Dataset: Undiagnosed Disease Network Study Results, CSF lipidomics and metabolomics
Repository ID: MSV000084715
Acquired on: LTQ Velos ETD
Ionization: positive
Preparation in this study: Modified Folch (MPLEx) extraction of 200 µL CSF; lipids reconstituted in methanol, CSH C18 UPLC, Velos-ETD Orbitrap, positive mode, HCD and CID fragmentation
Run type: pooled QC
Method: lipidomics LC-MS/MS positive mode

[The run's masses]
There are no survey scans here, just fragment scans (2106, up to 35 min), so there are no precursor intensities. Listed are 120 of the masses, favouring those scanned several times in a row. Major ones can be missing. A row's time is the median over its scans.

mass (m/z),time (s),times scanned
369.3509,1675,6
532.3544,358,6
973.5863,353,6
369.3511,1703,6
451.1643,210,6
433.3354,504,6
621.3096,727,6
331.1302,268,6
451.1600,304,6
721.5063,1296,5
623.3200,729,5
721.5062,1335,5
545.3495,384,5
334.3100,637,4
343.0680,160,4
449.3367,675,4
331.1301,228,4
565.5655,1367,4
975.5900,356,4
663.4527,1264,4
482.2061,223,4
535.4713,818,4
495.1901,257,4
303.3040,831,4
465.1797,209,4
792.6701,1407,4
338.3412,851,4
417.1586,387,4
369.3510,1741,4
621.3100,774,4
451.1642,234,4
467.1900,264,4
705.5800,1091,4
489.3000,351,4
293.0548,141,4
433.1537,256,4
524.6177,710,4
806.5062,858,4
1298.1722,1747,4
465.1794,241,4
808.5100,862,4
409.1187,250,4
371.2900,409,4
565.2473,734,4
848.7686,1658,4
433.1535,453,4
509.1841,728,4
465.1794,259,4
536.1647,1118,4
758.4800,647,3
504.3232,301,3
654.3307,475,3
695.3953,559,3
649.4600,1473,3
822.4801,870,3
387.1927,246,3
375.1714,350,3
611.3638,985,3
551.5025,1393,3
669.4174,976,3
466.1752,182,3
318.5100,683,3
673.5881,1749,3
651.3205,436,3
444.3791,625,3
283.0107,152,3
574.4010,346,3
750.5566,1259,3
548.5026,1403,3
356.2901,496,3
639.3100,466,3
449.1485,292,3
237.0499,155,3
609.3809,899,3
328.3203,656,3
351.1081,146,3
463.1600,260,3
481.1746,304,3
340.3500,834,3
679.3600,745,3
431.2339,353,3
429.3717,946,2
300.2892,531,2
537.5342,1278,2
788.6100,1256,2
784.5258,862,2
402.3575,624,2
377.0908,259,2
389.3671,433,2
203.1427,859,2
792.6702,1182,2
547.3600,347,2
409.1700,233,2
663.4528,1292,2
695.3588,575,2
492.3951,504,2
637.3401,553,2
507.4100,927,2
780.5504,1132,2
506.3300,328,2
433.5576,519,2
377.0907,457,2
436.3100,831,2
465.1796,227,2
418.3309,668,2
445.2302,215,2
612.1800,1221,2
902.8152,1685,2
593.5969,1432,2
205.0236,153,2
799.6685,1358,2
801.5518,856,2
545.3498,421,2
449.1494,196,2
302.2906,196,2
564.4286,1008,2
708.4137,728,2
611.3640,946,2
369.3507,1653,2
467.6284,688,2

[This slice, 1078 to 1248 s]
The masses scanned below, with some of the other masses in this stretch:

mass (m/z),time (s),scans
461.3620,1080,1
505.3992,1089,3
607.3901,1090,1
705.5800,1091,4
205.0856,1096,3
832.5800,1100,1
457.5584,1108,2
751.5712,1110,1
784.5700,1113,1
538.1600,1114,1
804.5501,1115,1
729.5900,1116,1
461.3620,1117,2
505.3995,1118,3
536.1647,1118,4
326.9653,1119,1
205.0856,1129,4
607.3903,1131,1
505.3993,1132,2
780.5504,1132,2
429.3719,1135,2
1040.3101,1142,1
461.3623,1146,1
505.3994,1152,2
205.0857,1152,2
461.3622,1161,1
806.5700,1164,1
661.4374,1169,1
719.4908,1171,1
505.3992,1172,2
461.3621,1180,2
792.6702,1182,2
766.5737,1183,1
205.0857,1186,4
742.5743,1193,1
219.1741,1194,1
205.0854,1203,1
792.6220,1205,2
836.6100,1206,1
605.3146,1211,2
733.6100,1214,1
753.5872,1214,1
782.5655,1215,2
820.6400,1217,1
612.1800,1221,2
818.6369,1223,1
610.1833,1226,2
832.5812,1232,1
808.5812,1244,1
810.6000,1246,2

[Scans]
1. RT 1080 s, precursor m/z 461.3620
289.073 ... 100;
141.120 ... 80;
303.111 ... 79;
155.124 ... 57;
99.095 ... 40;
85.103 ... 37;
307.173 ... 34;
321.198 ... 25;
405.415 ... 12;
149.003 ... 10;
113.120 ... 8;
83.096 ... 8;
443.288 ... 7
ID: Ion formula C29H49O4+; adduct and structure open. This scan alone may not settle the call. Much of the strong signal is not assigned to this ion.

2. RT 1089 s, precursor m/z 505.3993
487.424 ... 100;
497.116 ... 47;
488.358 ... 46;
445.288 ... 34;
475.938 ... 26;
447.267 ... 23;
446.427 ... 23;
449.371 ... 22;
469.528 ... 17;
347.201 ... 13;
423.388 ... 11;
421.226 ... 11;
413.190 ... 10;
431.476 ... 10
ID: Ion formula probably C30H53N2O4+. This scan alone may not settle the call.

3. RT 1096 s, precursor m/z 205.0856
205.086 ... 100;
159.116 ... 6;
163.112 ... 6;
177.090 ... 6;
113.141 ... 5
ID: Ion formula probably C12H13O3+. This scan alone may not settle the call.

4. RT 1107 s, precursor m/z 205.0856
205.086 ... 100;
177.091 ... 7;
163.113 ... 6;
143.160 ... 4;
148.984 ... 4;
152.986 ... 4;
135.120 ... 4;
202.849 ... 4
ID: Ion formula probably C12H13O3+.

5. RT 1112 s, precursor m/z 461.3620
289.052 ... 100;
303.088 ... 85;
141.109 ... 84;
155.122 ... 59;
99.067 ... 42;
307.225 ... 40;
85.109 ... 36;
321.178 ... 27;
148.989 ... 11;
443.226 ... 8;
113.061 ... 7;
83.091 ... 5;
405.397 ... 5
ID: Ion formula probably C29H49O4+. This scan alone may not settle the call. Much of the strong signal is not assigned to this ion.

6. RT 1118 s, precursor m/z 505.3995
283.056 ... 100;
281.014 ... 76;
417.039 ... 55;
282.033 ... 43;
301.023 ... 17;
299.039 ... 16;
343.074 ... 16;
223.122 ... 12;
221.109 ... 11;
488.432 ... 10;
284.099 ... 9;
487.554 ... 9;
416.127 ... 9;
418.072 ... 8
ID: Ion formula probably C30H53N2O4+. This scan alone may not settle the call. Much of the strong signal is not assigned to this ion.

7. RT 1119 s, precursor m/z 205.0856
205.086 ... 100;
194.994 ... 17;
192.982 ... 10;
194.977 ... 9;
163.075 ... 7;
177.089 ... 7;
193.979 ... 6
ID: Ion formula probably C12H13O3+. This scan alone may not settle the call.

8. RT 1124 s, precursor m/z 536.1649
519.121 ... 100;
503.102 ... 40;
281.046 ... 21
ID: Reads as siloxane background ion. This scan alone may not settle the call.

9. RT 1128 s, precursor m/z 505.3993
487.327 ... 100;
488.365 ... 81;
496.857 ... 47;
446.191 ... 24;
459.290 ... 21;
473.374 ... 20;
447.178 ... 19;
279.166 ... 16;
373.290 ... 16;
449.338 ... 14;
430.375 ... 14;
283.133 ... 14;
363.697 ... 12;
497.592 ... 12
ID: Ion formula probably C30H53N2O4+. This scan alone may not settle the call.

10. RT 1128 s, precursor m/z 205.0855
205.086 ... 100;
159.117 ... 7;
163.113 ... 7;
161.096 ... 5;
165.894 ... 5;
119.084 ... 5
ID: C12H13O3+; most likely C12H12O3 as [M+H]+. No structure assigned.

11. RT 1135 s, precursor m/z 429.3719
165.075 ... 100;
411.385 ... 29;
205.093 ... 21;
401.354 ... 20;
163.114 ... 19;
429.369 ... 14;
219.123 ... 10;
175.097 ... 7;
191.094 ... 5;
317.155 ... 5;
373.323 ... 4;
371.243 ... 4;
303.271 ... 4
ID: Ion formula C29H49O2+; adduct and structure open. This scan alone may not settle the call. Much of the strong signal is not assigned to this ion.

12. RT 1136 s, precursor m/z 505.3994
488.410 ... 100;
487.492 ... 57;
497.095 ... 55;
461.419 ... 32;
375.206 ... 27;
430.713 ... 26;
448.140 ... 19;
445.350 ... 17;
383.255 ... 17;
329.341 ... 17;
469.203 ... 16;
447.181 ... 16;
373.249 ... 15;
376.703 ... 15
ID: Ion formula probably C30H53N2O4+. This scan alone may not settle the call. Much of the strong signal is not assigned to this ion.

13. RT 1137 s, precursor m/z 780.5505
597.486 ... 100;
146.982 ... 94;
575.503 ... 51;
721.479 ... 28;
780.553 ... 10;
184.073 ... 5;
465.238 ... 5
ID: C42H80NNaO8P+; most likely C42H80NO8P as [M+Na]+. No structure assigned. Likely class: Glycerophospholipids.
Peak assignments: m/z 146.982 C2H5NaO4P+; m/z 465.238 C23H39NaO6P+; m/z 721.479 C39H71NaO8P+ (loss of C3H9N); m/z 780.553 C42H80NNaO8P+ precursor

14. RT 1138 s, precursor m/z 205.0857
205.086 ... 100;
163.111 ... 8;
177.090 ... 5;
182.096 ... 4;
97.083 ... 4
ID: Ion formula probably C12H13O3+. This scan alone may not settle the call.

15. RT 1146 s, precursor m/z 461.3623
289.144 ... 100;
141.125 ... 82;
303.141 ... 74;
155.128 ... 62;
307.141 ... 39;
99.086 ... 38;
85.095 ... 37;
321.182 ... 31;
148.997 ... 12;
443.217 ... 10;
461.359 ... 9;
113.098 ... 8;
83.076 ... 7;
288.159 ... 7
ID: Ion formula C29H49O4+; adduct and structure open. This scan alone may not settle the call. Much of the strong signal is not assigned to this ion.

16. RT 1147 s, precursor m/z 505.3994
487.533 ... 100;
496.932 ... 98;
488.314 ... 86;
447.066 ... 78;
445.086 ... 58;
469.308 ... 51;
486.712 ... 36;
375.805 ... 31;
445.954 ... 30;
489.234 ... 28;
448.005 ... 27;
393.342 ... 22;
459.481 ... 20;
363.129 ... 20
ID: Ion formula probably C30H53N2O4+. This scan alone may not settle the call. Much of the strong signal is not assigned to this ion.

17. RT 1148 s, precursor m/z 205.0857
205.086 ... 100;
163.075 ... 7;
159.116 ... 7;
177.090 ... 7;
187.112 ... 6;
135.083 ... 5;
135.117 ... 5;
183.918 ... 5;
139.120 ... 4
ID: Ion formula C12H13O3+; adduct and structure open.

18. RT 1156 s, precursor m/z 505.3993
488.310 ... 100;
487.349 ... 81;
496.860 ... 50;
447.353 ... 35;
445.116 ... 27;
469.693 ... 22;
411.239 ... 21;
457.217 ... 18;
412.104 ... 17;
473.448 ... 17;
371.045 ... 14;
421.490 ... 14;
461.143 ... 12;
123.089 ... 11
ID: Ion formula probably C30H53N2O4+. This scan alone may not settle the call. Much of the strong signal is not assigned to this ion.

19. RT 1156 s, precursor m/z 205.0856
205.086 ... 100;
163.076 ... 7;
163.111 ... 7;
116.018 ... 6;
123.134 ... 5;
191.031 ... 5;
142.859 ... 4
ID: Ion formula probably C12H13O3+.

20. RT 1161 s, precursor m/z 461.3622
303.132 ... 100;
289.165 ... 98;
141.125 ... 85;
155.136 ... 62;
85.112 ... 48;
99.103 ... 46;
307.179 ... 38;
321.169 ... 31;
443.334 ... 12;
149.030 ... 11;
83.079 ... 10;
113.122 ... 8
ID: Ion formula C29H49O4+; adduct and structure open. This scan alone may not settle the call. Much of the strong signal is not assigned to this ion.

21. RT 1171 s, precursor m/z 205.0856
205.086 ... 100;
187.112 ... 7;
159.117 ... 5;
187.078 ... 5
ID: Ion formula probably C12H13O3+. This scan alone may not settle the call.

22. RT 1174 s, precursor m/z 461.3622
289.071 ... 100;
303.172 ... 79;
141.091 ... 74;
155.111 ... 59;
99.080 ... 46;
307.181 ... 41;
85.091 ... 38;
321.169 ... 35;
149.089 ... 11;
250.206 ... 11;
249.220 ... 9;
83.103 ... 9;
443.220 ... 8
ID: Ion formula probably C29H49O4+. Much of the strong signal is not assigned to this ion.

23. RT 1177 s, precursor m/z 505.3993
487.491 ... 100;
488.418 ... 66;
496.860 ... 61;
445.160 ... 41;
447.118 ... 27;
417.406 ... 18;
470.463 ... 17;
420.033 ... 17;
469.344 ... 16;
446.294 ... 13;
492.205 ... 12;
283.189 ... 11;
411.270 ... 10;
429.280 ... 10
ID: Ion formula probably C30H53N2O4+. This scan alone may not settle the call. Much of the strong signal is not assigned to this ion.

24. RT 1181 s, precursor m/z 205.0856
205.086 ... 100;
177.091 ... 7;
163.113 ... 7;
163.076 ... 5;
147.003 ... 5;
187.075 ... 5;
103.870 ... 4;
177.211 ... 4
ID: Ion formula probably C12H13O3+. This scan alone may not settle the call.

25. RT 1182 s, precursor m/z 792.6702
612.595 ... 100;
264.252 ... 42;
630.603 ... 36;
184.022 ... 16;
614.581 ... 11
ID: Tentatively the lipid HexCer 42:2;O2 (C48H91NO8, [M+H-H2O]+).
Peak assignments: m/z 612.595 C38H78NO4+ (loss of C10H12O3); m/z 614.581 C45H74+•; m/z 630.603 C38H80NO5+ (loss of C10H10O2)

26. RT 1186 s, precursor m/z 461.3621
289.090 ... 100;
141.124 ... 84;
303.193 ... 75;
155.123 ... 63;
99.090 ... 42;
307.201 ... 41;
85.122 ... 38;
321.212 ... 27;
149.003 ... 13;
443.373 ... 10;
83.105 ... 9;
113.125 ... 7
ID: Ion formula C29H49O4+; adduct and structure open. This scan alone may not settle the call. Much of the strong signal is not assigned to this ion.

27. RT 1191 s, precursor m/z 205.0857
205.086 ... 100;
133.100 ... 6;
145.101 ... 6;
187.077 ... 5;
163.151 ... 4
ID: C12H13O3+; most likely C12H12O3 as [M+H]+. No structure assigned.
Peak assignments: m/z 133.100 C10H13+ (loss of C2O3); m/z 205.086 C12H13O3+ precursor
Candidates for C12H12O3 [M+H]+, with the chance of each: 3,4,7-trimethyl-1-benzofuran-2-carboxylic acid, Cc1ccc(C)c2c(C)c(C(=O)O)oc12 (0.23); 7a-(cyclobuten-1-yl)-4,5-dihydro-3aH-2-benzofuran-1,3-dione, O=C1OC(=O)C2(C3=CCC3)C=CCCC12 (0.04); C1=CC2=C(CCC3OC3CCC3=C1O3)O2 (0.04); 3,6,7-trimethyl-1-benzofuran-2-carboxylic acid, Cc1ccc2c(C)c(C(=O)O)oc2c1C (0.04); not listed (0.65)

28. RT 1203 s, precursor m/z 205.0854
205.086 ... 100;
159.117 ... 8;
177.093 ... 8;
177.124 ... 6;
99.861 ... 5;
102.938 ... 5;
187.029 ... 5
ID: Ion formula probably C12H13O3+. This scan alone may not settle the call.

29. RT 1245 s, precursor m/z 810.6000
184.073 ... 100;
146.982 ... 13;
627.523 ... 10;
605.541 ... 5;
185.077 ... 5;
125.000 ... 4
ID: C46H85NO8P+; most likely C46H84NO8P as [M+H]+. No structure assigned. Likely class: Glycerophospholipids.
Peak assignments: m/z 125.000 C2H6O4P+; m/z 184.073 C5H15NO4P+; m/z 627.523 C40H69NO4+•

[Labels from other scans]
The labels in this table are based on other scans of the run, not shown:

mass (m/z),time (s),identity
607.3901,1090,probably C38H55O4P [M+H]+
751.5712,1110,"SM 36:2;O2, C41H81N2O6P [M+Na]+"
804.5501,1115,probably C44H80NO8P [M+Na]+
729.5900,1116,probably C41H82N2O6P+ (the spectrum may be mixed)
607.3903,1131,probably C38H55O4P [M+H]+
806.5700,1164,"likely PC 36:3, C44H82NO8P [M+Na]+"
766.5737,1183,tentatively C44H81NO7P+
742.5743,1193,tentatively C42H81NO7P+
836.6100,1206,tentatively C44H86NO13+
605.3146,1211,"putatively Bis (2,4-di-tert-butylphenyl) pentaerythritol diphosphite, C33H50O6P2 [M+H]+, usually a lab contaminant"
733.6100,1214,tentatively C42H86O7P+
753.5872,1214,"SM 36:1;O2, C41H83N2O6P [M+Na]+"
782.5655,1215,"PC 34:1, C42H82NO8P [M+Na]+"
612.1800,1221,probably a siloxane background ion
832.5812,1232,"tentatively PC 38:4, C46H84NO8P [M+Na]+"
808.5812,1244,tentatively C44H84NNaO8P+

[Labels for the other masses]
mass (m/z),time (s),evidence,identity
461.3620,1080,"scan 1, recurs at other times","probably C29H49O4+ (the spectrum may be mixed) (perhaps background, or a peak's tail)"
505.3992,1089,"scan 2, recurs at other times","tentatively C30H53N2O4+ (perhaps background, or a peak's tail)"
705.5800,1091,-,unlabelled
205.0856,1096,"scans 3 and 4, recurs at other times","tentatively C12H13O3+ (perhaps background, or a peak's tail)"
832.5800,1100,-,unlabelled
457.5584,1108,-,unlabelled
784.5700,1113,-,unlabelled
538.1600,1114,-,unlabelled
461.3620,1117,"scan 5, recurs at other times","tentatively C29H49O4+ (the spectrum may be mixed) (perhaps background, or a peak's tail)"
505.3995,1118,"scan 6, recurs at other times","tentatively C30H53N2O4+ (the spectrum may be mixed) (perhaps background, or a peak's tail)"
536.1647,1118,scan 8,probably a siloxane background ion
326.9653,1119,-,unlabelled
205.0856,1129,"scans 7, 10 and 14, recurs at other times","probably C12H12O3 [M+H]+ (perhaps background, or a peak's tail)"
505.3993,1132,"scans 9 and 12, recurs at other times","tentatively C30H53N2O4+ (perhaps background, or a peak's tail)"
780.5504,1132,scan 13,probably C42H80NO8P [M+Na]+
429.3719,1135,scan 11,probably C29H49O2+ (the spectrum may be mixed)
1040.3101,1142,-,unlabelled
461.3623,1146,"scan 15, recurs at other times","probably C29H49O4+ (the spectrum may be mixed) (perhaps background, or a peak's tail)"
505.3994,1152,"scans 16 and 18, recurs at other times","tentatively C30H53N2O4+ (the spectrum may be mixed) (perhaps background, or a peak's tail)"
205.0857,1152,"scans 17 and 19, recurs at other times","probably C12H13O3+ (perhaps background, or a peak's tail)"
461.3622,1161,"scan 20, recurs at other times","probably C29H49O4+ (the spectrum may be mixed) (perhaps background, or a peak's tail)"
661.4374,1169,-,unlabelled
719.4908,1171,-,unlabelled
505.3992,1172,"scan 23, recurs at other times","tentatively C30H53N2O4+ (the spectrum may be mixed) (perhaps background, or a peak's tail)"
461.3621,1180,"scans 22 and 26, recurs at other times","tentatively C29H49O4+ (the spectrum may be mixed) (perhaps background, or a peak's tail)"
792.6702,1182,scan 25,"tentatively HexCer 42:2;O2, C48H91NO8 [M+H-H2O]+"
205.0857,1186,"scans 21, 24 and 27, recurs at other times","probably C12H12O3 [M+H]+ (perhaps background, or a peak's tail)"
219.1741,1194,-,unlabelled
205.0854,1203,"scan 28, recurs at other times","tentatively C12H13O3+ (perhaps background, or a peak's tail)"
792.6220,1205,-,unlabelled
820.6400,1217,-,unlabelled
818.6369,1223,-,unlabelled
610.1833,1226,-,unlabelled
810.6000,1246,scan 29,probably C46H84NO8P [M+H]+